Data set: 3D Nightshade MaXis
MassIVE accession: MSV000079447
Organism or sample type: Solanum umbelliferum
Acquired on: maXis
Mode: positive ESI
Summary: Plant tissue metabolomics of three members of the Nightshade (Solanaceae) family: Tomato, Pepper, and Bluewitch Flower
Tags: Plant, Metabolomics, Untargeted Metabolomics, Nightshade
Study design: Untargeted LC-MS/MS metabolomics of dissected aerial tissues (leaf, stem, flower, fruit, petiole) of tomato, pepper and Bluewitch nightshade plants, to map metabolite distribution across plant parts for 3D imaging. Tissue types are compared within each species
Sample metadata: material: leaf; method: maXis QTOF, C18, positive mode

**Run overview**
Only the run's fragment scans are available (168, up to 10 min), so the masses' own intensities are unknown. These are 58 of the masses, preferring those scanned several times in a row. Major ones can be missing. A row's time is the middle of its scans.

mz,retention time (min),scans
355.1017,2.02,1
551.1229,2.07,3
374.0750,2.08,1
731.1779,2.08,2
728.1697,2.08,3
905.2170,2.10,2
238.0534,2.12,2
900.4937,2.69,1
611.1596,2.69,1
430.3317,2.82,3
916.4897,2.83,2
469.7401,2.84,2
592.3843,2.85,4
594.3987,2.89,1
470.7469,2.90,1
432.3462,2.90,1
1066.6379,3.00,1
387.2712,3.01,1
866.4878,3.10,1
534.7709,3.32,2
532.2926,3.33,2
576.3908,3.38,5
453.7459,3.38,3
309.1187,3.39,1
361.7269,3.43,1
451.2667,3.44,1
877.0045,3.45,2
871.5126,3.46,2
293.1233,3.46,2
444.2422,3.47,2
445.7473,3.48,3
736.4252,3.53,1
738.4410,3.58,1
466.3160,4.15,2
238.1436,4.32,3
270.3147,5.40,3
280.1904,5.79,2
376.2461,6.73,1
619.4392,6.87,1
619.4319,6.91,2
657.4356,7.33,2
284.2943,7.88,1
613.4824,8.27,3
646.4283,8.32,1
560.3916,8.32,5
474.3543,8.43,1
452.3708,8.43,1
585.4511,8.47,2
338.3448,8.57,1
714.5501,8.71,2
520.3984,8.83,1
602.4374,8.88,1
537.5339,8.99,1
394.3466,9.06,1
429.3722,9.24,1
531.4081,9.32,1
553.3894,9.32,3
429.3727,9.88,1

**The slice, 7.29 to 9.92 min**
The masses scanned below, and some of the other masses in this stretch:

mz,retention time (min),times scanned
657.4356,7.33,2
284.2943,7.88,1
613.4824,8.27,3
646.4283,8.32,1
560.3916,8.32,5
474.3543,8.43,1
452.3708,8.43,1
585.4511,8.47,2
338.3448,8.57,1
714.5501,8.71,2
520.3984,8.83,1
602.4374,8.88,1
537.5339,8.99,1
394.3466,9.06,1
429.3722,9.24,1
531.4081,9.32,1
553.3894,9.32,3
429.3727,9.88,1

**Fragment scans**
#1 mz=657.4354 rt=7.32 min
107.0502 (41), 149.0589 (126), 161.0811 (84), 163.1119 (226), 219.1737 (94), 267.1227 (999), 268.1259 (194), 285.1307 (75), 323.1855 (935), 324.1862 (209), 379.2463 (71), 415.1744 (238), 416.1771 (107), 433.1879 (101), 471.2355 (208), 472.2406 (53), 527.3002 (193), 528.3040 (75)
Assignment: Tentatively CC(C)(C)c1cc(CCC(=O)OCC(CO)(CO)COC(=O)CCc2cc(C(C)(C)C)c(O)c(C(C)(C)C)c2)cc(C(C)(C)C)c1O (C39H60O8, [M+H]+). Estimated probability 0.65.
Fragment ions:
107.0502 C7H7O+
149.0589 C9H9O2+
161.0811 C7H13O4+
163.1119 C11H15O+
219.1737 C15H23O+
267.1227 C14H19O5+
323.1855 C18H27O5+
379.2463 C22H35O5+
415.1744 C23H27O7+
433.1879 C23H29O8+
471.2355 C27H35O7+
527.3002 C31H43O7+
Candidates for C39H60O8 [M+H]+, with the chance of each:
0.65 CC(C)(C)c1cc(CCC(=O)OCC(CO)(CO)COC(=O)CCc2cc(C(C)(C)C)c(O)c(C(C)(C)C)c2)cc(C(C)(C)C)c1O
0.07 CC(C)(C)c1cc(CCC(=O)OCC(C)(COC(=O)CCc2cc(C(C)(C)C)c(O)c(C(C)(C)C)c2)C(O)O)cc(C(C)(C)C)c1O
0.28 something else

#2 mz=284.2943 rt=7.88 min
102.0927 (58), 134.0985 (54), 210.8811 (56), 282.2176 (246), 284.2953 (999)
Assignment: Ion formula C18H38NO+; adduct and structure open.

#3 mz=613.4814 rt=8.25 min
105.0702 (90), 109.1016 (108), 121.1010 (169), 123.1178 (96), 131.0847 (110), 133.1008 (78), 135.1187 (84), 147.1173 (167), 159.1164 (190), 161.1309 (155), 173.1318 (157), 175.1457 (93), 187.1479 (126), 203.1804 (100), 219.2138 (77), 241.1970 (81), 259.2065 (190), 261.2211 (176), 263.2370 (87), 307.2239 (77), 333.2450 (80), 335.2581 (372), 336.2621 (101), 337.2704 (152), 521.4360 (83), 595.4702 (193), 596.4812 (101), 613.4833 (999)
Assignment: Ion C39H65O5+, likely [M+H]+ of C39H64O5; structure open. Estimated probability 0.90.
Fragment ions:
105.0702 C8H9+
109.1016 C8H13+
121.1010 C9H13+
123.1178 C9H15+
131.0847 C10H11+
133.1008 C10H13+
147.1173 C11H15+
159.1164 C12H15+
173.1318 C13H17+
187.1479 C14H19+
203.1804 C15H23+
259.2065 C18H27O+
261.2211 C18H29O+
263.2370 C18H31O+
333.2450 C21H33O3+
335.2581 C21H35O3+
521.4360 C36H57O2+ (loss of C3H8O3)
595.4702 C39H63O4+ (loss of H2O)
613.4833 precursor

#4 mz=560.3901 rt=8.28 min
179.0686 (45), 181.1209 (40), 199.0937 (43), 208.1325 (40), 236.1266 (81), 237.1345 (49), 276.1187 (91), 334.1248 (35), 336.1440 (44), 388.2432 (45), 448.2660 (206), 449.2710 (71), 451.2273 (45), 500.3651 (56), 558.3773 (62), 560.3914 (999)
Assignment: Ion C31H55NNaO6+, likely [M+Na]+ of C31H55NO6; structure open. A better scan would help confirm this. Estimated probability 0.78.
Fragment ions:
179.0686 C8H12NaO3+
199.0937 C8H16NaO4+
208.1325 C12H18NO2+
237.1345 C10H21O6+
276.1187 C13H19NNaO4+
334.1248 C15H21NNaO6+
336.1440 C15H23NNaO6+
388.2432 C21H35NNaO4+
448.2660 C23H39NNaO6+
560.3914 precursor

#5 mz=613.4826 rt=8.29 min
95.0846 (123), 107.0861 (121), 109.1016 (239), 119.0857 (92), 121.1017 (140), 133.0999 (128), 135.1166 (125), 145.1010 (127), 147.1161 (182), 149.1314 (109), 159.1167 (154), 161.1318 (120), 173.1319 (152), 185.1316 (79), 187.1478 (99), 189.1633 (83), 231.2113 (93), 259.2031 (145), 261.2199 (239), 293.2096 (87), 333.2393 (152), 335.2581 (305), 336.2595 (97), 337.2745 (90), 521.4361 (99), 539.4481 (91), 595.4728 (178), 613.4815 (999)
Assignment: Ion C39H65O5+, likely [M+H]+ of C39H64O5; structure open. Estimated probability 0.95. Likely class: Glycerolipids.
Fragment ions:
95.0846 C7H11+
107.0861 C8H11+
109.1016 C8H13+
119.0857 C9H11+
121.1017 C9H13+
133.0999 C10H13+
135.1166 C10H15+
145.1010 C11H13+
147.1161 C11H15+
149.1314 C11H17+
159.1167 C12H15+
161.1318 C12H17+
173.1319 C13H17+
185.1316 C14H17+
187.1478 C14H19+
189.1633 C14H21+
231.2113 C17H27+
261.2199 C18H29O+
293.2096 C18H29O3+
335.2581 C21H35O3+
337.2745 C21H37O3+
521.4361 C36H57O2+ (loss of C3H8O3)
539.4481 C36H59O3+ (loss of C3H6O2)
595.4728 C39H63O4+ (loss of H2O)
613.4815 precursor

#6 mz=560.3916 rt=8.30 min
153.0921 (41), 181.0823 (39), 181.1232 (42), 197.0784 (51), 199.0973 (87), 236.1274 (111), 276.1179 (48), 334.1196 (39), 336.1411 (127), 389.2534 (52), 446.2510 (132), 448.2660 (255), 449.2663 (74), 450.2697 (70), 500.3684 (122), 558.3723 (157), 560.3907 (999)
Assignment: Ion C31H55NNaO6+, likely [M+Na]+ of C31H55NO6; structure open. A better scan would help confirm this. Estimated probability 0.78.
Fragment ions:
153.0921 C9H13O2+
181.0823 C8H14NaO3+
181.1232 C11H17O2+
197.0784 C8H14NaO4+
199.0973 C10H15O4+
336.1411 C15H23NNaO6+
446.2510 C23H37NNaO6+
448.2660 C23H39NNaO6+
500.3684 C29H51NNaO4+ (loss of C2H4O2)
560.3907 precursor

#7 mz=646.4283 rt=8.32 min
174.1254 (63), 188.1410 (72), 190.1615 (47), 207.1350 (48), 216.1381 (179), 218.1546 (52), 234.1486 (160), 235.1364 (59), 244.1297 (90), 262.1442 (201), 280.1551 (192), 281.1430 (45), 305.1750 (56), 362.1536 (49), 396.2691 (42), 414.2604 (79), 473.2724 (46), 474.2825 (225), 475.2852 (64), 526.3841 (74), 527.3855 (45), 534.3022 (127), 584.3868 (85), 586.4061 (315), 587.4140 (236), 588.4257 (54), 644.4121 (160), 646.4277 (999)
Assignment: Tentative composition C35H61NNaO8+. Estimated probability 0.69.
Fragment ions:
174.1254 C10H17NNa+
188.1410 C11H19NNa+
207.1350 C11H20NaO2+
216.1381 C14H18NO+
218.1546 C14H20NO+
234.1486 C14H20NO2+
244.1297 C13H19NNaO2+
262.1442 C15H20NO3+
280.1551 C15H22NO4+
305.1750 C18H25O4+
396.2691 C20H39NNaO5+
414.2604 C23H37NNaO4+
474.2825 C25H41NNaO6+
526.3841 C31H53NNaO4+
534.3022 C27H45NNaO8+
586.4061 C33H57NNaO6+ (loss of C2H4O2)
646.4277 precursor

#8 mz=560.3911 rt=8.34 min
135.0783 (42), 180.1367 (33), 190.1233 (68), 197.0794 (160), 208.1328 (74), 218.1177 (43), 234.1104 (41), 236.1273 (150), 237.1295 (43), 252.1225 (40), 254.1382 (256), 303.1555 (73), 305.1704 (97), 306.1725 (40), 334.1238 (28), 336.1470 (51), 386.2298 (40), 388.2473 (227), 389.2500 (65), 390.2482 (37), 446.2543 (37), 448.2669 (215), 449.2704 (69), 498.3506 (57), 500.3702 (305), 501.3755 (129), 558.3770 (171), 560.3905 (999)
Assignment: Ion C31H55NNaO6+, likely [M+Na]+ of C31H55NO6; structure open. Estimated probability 0.84.
Fragment ions:
135.0783 C7H12NaO+
190.1233 C12H16NO+
208.1328 C12H18NO2+
218.1177 C13H16NO2+
303.1555 C16H24NaO4+
305.1704 C16H26NaO4+
334.1238 C15H21NNaO6+
386.2298 C21H33NNaO4+
388.2473 C21H35NNaO4+
446.2543 C23H37NNaO6+
448.2669 C23H39NNaO6+
500.3702 C29H51NNaO4+ (loss of C2H4O2)
560.3905 precursor

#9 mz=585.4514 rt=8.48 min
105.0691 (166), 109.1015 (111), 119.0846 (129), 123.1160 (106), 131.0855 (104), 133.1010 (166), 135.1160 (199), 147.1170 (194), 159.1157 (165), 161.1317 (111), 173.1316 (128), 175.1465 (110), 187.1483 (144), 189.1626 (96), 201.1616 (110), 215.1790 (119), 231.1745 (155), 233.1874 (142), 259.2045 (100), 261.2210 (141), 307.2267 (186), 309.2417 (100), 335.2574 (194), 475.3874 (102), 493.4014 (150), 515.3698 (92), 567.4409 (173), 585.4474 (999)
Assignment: Tentative composition C37H61O5+.
Fragment ions:
105.0691 C8H9+
109.1015 C8H13+
119.0846 C9H11+
123.1160 C9H15+
131.0855 C10H11+
133.1010 C10H13+
135.1160 C10H15+
147.1170 C11H15+
159.1157 C12H15+
161.1317 C12H17+
173.1316 C13H17+
187.1483 C14H19+
189.1626 C14H21+
215.1790 C16H23+
231.1745 C16H23O+
259.2045 C18H27O+
261.2210 C18H29O+
307.2267 C19H31O3+
309.2417 C19H33O3+
335.2574 C21H35O3+
493.4014 C34H53O2+ (loss of C3H8O3)
515.3698 C32H51O5+ (loss of C5H10)
567.4409 C37H59O4+ (loss of H2O)
585.4474 precursor

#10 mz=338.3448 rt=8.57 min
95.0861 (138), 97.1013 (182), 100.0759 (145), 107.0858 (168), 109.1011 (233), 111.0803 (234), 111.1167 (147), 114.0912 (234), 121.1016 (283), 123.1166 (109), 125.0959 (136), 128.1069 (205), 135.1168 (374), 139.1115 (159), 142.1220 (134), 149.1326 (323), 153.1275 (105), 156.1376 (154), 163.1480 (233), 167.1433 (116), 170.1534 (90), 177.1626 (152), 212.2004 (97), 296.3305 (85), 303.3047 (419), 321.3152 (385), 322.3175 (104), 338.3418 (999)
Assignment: Likely the lipid FA 22:1 amide (C22H43NO, [M+H]+). Estimated probability 0.71.
Fragment ions:
95.0861 C7H11+
97.1013 C7H13+
100.0759 C5H10NO+
107.0858 C8H11+
109.1011 C8H13+
111.0803 C7H11O+
111.1167 C8H15+
114.0912 C6H12NO+
121.1016 C9H13+
123.1166 C9H15+
125.0959 C8H13O+
128.1069 C7H14NO+
135.1168 C10H15+
139.1115 C9H15O+
142.1220 C8H16NO+
149.1326 C11H17+
153.1275 C10H17O+
156.1376 C9H18NO+
163.1480 C12H19+
167.1433 C11H19O+
170.1534 C10H20NO+
177.1626 C13H21+
212.2004 C13H26NO+
296.3305 C20H42N+ (loss of C2H2O)
303.3047 C22H39+ (loss of H2O + NH3)
321.3152 C22H41O+ (loss of NH3)
338.3418 precursor

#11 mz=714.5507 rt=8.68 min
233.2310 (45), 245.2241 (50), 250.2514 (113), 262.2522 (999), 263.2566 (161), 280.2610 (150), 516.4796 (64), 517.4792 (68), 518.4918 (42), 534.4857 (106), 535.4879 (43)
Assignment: A weak lead: HexCer 34:2;O3, C40H75NO9, [M+H]+. Estimated probability 0.52.
Fragment ions:
250.2514 C17H32N+
262.2522 C18H32N+
280.2610 C18H34NO+
516.4796 C34H62NO2+
518.4918 C34H64NO2+
534.4857 C34H64NO3+

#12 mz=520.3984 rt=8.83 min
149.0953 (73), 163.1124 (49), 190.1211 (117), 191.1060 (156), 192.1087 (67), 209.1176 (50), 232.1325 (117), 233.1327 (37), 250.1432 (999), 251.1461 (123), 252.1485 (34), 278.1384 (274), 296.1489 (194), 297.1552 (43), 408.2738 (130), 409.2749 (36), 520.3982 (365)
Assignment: Ranked ion formulas (unconfirmed): C31H54NO5+, score 0.77. If C31H54NO5+: assigned ions: 408.2738 C23H38NO5+, 296.1489 C15H22NO5+, 278.1384 C15H20NO4+, 250.1432 C14H20NO3+, 232.1325 C14H18NO2+, 209.1176 C12H17O3+, 191.1060 C12H15O2+, 190.1211 C12H16NO+, 163.1124 C11H15O+, 149.0953 C10H13O+.

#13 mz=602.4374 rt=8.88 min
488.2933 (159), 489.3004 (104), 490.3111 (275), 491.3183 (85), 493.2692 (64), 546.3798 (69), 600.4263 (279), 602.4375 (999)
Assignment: Tentative composition C34H61NNaO6+. A better scan would help confirm this.

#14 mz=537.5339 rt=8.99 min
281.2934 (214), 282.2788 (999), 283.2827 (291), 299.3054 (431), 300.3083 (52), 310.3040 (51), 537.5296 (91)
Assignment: [M+H]+ of C34H68N2O2; a weak lead is N-[2-(hexadecanoylamino)ethyl]hexadecanamide, CCCCCCCCCCCCCCCC(=O)NCCNC(=O)CCCCCCCCCCCCCCC or something close to it. Estimated probability 0.68.
Fragment ions:
281.2934 C18H37N2+
282.2788 C18H36NO+
299.3054 C18H39N2O+
537.5296 precursor

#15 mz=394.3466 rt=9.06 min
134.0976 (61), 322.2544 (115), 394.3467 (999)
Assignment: Tentative composition C28H44N+. Estimated probability 0.50.
Fragment ions:
134.0976 C9H12N+
322.2544 C23H32N+ (loss of C5H12)
394.3467 precursor
Candidates for C28H43N [M+H]+, with the chance of each:
0.19 DODPA, CC(C)(C)CC(C)(C)c1ccc(Nc2ccc(C(C)(C)CC(C)(C)C)cc2)cc1
0.81 something else

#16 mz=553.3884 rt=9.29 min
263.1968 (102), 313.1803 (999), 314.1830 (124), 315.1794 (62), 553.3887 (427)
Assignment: Ion C30H58NaO5S+, likely [M+Na]+ of C30H58O5S; structure open. Estimated probability 0.71.
Fragment ions:
263.1968 C15H28NaO2+
313.1803 C15H30NaO3S+
553.3887 precursor
Candidates for C30H58O5S [M+Na]+, with the chance of each:
0.37 Didodecyl 3,3'-sulphinylbispropionate, CCCCCCCCCCCCOC(=O)CC[S+]([O-])CCC(=O)OCCCCCCCCCCCC
0.63 something else

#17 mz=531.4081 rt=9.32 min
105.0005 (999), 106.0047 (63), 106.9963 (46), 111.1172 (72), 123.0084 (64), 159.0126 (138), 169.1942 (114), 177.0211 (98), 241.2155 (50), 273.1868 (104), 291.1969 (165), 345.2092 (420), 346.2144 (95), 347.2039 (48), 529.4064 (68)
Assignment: Elutes with scan 16, and the two masses fit one molecule, C30H58O5S, as [M+Na]+ there and [M+H]+ here. Level 3: C30H58O5S | [M+H]+ | OC(CCCCC)CCCCCCOC(=O)CCSCCC(=O)OCCCCCCCCCCCC or isomer Chain isomers are possible.
Fragment ions:
105.0005 C3H5O2S+
111.1172 C8H15+
169.1942 C12H25+
177.0211 C6H9O4S+
241.2155 C15H29O2+
345.2092 C18H33O4S+

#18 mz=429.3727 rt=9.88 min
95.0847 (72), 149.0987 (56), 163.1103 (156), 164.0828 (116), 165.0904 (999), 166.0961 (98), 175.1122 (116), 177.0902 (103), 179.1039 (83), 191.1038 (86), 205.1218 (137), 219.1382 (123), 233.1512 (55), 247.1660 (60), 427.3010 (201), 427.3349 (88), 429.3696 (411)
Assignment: Ion C29H49O2+, likely [M+H]+ of C29H48O2; structure open. Estimated probability 0.71. Likely class: Prenol lipids.
Fragment ions:
95.0847 C7H11+
165.0904 C10H13O2+
175.1122 C12H15O+
177.0902 C11H13O2+
205.1218 C13H17O2+
219.1382 C14H19O2+
429.3696 precursor

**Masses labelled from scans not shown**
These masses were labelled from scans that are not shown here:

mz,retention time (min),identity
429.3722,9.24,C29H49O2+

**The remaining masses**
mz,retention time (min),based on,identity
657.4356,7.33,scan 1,"tentatively CC(C)(C)c1cc(CCC(=O)OCC(CO)(CO)COC(=O)CCc2cc(C(C)(C)C)c(O)c(C(C)(C)C)c2)cc(C(C)(C)C)c1O, C39H60O8 [M+H]+, usually a lab contaminant"
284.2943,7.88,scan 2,probably C18H38NO+
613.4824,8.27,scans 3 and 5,probably C39H64O5 [M+H]+
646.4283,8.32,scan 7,tentatively C35H61NNaO8+
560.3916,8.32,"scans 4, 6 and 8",probably C31H55NO6 [M+Na]+
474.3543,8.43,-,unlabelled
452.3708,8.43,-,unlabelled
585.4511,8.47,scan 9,tentatively C37H61O5+
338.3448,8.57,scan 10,"likely FA 22:1 amide, C22H43NO [M+H]+, usually a lab contaminant"
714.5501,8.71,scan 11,"tentatively HexCer 34:2;O3, C40H75NO9 [M+H]+"
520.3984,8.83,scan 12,unlabelled
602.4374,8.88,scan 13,tentatively C34H61NNaO6+
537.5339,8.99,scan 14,"tentatively N-[2-(hexadecanoylamino)ethyl]hexadecanamide or an isomer, C34H68N2O2 [M+H]+, usually a lab contaminant"
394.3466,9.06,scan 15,tentatively C28H44N+
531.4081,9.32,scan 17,"tentatively CCCCCCCCCCCCOC(=O)CCSCCC(=O)OCCCCCCC(O)CCCCC or an isomer, C30H58O5S [M+H]+, usually a lab contaminant"
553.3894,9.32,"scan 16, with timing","probably [M+Na]+ of the molecule that gives 531.4081 (tentatively CCCCCCCCCCCCOC(=O)CCSCCC(=O)OCCCCCCC(O)CCCCC or an isomer), usually a lab contaminant"
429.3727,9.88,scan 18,probably C29H48O2 [M+H]+

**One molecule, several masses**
- At 9.32 min, 2 masses probably come from one molecule, tentatively CCCCCCCCCCCCOC(=O)CCSCCC(=O)OCCCCCCC(O)CCCCC or an isomer (C30H58O5S), usually a lab contaminant: 531.4081 [M+H]+ and 553.3894 [M+Na]+.